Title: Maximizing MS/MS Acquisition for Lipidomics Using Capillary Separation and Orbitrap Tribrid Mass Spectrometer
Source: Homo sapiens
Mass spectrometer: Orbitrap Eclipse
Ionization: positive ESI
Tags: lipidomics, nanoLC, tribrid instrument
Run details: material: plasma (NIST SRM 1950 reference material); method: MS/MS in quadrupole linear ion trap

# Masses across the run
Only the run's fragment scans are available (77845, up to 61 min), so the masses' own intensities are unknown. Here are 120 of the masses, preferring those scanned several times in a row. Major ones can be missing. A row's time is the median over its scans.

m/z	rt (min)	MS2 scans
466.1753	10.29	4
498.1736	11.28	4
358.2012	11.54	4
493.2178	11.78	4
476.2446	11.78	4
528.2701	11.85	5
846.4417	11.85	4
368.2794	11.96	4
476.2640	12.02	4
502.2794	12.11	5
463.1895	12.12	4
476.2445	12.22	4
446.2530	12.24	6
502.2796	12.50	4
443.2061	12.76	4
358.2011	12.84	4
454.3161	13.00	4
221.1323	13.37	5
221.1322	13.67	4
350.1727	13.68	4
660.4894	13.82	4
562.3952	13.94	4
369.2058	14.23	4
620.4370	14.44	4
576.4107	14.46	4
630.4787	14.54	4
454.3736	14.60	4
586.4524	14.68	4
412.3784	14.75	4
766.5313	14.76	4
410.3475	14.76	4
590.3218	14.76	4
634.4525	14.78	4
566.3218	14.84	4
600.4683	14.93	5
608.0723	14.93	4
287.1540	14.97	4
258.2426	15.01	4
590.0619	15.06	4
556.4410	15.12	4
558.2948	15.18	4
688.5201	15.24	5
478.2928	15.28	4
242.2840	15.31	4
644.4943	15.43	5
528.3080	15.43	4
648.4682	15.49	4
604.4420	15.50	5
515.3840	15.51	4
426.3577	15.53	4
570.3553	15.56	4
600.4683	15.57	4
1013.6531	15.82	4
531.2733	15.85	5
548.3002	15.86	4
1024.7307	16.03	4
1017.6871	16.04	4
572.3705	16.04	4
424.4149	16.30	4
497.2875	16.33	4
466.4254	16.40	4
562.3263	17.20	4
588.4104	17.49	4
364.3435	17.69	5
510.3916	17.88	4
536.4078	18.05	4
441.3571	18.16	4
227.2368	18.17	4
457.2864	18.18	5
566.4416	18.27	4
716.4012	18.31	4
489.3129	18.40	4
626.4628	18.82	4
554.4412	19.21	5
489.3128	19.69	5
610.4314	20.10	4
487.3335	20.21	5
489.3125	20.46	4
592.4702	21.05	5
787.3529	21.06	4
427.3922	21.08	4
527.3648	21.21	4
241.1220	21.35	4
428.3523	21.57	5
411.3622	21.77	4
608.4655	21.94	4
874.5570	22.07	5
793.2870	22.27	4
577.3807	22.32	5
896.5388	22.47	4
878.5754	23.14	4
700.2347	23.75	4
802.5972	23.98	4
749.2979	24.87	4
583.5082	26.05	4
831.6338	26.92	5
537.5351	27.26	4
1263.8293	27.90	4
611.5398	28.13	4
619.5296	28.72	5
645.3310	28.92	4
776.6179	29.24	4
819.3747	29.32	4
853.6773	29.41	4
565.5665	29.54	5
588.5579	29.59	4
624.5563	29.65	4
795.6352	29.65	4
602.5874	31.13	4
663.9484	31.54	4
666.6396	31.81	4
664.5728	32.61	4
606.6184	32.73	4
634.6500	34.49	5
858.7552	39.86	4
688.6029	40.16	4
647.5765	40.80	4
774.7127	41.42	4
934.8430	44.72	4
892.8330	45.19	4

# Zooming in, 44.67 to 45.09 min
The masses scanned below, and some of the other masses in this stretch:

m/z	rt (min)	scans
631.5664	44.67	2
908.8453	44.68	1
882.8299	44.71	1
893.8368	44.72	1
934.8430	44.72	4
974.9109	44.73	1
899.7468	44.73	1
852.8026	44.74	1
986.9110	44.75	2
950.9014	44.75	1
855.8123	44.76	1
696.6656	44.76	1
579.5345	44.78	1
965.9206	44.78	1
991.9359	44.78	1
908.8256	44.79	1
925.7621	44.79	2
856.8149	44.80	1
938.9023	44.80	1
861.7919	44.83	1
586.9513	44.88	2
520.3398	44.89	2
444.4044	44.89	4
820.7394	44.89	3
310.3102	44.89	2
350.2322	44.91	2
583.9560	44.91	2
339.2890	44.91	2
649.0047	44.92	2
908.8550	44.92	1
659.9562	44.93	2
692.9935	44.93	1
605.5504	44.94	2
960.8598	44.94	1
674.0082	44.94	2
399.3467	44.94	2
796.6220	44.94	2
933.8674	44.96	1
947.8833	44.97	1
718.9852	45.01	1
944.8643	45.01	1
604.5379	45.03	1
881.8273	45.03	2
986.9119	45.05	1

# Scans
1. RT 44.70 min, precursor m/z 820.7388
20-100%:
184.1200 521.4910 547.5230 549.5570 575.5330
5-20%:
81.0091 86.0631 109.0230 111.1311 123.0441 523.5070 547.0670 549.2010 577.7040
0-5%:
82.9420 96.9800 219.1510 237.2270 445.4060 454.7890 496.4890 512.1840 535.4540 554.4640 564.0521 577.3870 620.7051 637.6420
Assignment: Best ion formula, uncertain: C51H98NO6+. Some main peaks are unassigned, so the spectrum may be mixed.

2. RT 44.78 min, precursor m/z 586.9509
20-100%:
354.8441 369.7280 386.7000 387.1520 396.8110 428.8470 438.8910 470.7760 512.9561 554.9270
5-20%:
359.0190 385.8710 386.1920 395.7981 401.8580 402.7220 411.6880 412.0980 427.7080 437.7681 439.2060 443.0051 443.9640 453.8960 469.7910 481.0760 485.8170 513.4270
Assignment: Reads as inorganic or metal-containing ion. (p = 0.65)

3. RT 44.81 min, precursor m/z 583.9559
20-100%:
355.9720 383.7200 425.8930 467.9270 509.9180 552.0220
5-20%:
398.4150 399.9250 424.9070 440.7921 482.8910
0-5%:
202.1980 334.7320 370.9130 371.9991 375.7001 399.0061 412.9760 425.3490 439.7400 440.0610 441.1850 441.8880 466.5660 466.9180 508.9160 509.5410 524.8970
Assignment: Reads as inorganic or metal-containing ion. (p = 0.65)

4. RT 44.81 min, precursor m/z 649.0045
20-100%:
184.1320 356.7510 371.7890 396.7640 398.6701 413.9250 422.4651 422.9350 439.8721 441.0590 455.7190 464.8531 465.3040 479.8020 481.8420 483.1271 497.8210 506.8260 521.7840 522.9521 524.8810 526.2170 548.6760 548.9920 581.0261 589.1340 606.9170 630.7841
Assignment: Reads as inorganic or metal-containing ion. (p = 0.65)

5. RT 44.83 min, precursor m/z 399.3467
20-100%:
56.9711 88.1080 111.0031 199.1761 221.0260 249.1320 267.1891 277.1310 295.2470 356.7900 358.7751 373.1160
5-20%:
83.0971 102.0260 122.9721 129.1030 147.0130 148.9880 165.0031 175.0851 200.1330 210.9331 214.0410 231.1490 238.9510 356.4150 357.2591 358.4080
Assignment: Best ion formula, uncertain: C24H47O4+. Some main peaks are unassigned, so the spectrum may be mixed.

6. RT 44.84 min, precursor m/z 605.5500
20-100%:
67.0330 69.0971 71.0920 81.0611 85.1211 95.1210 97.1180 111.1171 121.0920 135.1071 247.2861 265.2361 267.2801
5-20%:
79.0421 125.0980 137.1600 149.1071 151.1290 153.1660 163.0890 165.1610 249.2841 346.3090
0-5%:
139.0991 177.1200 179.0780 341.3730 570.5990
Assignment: Ion formula C39H73O4+; adduct and structure open. This scan alone may not settle the call.

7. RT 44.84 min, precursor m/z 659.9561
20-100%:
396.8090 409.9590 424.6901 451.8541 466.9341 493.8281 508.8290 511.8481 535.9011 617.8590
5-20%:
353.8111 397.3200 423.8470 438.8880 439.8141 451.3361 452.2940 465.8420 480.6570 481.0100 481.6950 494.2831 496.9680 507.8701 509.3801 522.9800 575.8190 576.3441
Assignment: Reads as inorganic or metal-containing ion. (p = 0.65)

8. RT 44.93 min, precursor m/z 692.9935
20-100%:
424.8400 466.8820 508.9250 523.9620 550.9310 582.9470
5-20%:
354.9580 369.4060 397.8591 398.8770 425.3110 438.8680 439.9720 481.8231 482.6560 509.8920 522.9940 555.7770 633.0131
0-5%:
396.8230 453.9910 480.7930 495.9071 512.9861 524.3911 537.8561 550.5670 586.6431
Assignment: Reads as inorganic or metal-containing ion. (p = 0.65)

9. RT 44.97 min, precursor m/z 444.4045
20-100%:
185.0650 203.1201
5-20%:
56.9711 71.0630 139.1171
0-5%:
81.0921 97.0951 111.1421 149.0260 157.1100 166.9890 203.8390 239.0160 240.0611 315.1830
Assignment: Best ion formula, uncertain: C26H54NO4+. This scan alone may not settle the call. Some main peaks are unassigned, so the spectrum may be mixed.

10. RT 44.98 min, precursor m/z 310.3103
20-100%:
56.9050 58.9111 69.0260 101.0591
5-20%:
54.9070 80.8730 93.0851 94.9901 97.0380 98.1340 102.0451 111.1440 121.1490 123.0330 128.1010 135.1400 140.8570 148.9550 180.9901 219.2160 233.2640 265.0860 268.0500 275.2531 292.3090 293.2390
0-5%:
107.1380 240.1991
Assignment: Best ion formula, uncertain: C20H40NO+. Some main peaks are unassigned, so the spectrum may be mixed.

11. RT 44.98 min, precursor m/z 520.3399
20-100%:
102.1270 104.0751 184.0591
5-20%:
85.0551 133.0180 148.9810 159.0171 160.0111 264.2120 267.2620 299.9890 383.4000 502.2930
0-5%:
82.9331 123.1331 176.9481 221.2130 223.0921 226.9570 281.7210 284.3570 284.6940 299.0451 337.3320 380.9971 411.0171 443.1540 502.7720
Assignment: Best ion formula, uncertain: C26H51NO7P+. (p = 0.57).
Annotated peaks:
- 102.1270 C6H16N+
- 184.0591 C8H10NO4+

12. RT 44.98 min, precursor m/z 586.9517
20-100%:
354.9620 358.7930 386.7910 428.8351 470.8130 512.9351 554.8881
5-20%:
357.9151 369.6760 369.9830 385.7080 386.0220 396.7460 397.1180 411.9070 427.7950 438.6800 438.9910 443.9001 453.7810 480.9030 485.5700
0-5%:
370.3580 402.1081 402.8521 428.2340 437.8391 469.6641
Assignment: Reads as inorganic or metal-containing ion. (p = 0.65)

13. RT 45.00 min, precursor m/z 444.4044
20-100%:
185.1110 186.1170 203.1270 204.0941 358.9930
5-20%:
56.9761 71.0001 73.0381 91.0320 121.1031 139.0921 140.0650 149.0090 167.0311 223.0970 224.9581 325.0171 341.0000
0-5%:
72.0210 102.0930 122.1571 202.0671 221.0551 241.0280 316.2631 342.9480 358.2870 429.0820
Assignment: Best ion formula, uncertain: C26H54NO4+. Some main peaks are unassigned, so the spectrum may be mixed.

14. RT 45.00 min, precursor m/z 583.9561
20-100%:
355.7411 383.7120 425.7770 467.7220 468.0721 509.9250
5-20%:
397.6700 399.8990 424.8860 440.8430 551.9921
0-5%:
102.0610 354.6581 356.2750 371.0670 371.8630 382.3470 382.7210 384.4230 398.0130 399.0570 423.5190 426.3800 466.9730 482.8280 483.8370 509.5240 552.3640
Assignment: Reads as inorganic or metal-containing ion. (p = 0.65)

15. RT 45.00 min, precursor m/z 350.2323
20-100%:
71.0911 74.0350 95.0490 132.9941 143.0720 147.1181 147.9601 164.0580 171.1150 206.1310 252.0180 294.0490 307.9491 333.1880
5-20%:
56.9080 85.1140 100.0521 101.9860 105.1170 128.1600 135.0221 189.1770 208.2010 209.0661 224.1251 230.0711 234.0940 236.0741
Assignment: Best ion formula, uncertain: C20H32NO4+. Some main peaks are unassigned, so the spectrum may be mixed.

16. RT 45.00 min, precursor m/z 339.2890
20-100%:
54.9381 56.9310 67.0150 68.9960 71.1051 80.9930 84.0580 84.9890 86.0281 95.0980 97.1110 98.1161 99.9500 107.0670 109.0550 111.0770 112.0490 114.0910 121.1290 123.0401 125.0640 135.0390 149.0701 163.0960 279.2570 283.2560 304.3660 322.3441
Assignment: No confident match or formula.

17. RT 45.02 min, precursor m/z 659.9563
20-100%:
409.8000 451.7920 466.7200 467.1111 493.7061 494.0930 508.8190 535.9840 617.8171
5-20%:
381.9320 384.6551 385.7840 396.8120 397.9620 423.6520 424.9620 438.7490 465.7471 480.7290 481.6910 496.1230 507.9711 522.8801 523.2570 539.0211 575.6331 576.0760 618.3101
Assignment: Reads as inorganic or metal-containing ion. (p = 0.65)

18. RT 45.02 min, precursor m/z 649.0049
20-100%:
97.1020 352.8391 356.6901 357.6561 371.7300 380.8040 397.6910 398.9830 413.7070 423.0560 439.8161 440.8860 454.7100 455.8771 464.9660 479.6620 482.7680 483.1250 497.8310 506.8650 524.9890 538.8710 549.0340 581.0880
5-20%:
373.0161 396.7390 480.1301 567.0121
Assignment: Reads as inorganic or metal-containing ion. (p = 0.65)

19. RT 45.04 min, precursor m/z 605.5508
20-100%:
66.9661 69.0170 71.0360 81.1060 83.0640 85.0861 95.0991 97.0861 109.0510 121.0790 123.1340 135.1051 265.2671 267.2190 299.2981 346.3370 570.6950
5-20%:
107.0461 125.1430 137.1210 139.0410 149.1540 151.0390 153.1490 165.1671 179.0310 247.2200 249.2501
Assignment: Best ion formula, uncertain: C39H73O4+. This scan alone may not settle the call.

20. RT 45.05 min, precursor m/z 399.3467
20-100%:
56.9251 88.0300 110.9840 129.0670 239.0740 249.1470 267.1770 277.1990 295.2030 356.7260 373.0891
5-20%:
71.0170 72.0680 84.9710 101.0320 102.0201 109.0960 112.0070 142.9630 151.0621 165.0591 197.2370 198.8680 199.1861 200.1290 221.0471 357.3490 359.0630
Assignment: Best ion formula, uncertain: C24H47O4+. Some main peaks are unassigned, so the spectrum may be mixed.

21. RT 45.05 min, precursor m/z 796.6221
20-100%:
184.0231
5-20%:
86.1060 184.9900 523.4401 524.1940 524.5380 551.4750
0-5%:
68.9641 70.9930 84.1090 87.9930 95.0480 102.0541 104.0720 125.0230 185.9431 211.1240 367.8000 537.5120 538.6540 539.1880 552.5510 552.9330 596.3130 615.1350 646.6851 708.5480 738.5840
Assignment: Best ion formula, uncertain: C46H87NO7P+.

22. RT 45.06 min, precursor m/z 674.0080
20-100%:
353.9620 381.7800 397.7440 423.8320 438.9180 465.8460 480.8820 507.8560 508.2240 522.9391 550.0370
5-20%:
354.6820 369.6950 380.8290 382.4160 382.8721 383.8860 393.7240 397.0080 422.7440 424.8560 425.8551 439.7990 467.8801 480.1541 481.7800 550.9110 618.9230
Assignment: Reads as inorganic or metal-containing ion. (p = 0.65)

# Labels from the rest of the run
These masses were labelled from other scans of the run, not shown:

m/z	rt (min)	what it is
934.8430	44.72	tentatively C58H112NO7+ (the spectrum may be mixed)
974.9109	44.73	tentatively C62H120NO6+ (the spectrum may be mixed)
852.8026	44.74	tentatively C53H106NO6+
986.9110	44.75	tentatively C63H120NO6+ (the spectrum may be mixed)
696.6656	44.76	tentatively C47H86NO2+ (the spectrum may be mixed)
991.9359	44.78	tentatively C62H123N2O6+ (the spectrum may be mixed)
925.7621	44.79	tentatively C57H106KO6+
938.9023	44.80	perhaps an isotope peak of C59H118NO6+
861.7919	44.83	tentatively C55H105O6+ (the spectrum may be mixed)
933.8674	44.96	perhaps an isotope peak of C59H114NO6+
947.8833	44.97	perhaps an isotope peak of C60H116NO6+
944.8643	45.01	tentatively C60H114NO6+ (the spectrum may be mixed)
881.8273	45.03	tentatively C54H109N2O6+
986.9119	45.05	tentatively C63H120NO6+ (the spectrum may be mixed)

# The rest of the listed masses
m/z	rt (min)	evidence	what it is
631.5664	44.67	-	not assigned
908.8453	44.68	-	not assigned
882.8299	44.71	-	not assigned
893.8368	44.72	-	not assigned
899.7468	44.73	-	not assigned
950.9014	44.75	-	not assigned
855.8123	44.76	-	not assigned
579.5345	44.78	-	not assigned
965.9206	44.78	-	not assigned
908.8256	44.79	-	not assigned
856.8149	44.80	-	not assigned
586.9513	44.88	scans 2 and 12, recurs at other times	probably an inorganic or metal-containing ion (perhaps background, or a peak's tail)
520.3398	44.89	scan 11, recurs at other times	tentatively C26H51NO7P+ (perhaps background, or a peak's tail)
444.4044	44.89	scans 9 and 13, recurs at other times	tentatively C26H54NO4+ (the spectrum may be mixed) (perhaps background, or a peak's tail)
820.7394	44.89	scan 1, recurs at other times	tentatively C51H98NO6+ (the spectrum may be mixed) (perhaps background, or a peak's tail)
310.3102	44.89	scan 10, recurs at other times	tentatively C20H40NO+ (the spectrum may be mixed) (perhaps background, or a peak's tail)
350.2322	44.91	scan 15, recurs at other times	tentatively C20H32NO4+ (the spectrum may be mixed) (perhaps background, or a peak's tail)
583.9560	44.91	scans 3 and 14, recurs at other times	probably an inorganic or metal-containing ion (perhaps background, or a peak's tail)
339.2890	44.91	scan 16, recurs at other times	not assigned (perhaps background, or a peak's tail)
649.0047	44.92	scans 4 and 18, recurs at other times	probably an inorganic or metal-containing ion (perhaps background, or a peak's tail)
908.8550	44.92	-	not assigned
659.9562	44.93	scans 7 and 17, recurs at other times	probably an inorganic or metal-containing ion (perhaps background, or a peak's tail)
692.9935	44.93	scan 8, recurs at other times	probably an inorganic or metal-containing ion (perhaps background, or a peak's tail)
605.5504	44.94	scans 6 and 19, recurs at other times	probably C39H73O4+ (perhaps background, or a peak's tail)
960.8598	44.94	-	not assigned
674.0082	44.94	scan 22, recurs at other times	probably an inorganic or metal-containing ion (perhaps background, or a peak's tail)
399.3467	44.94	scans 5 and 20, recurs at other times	tentatively C24H47O4+ (the spectrum may be mixed) (perhaps background, or a peak's tail)
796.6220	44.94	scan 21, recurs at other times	tentatively C46H87NO7P+ (perhaps background, or a peak's tail)
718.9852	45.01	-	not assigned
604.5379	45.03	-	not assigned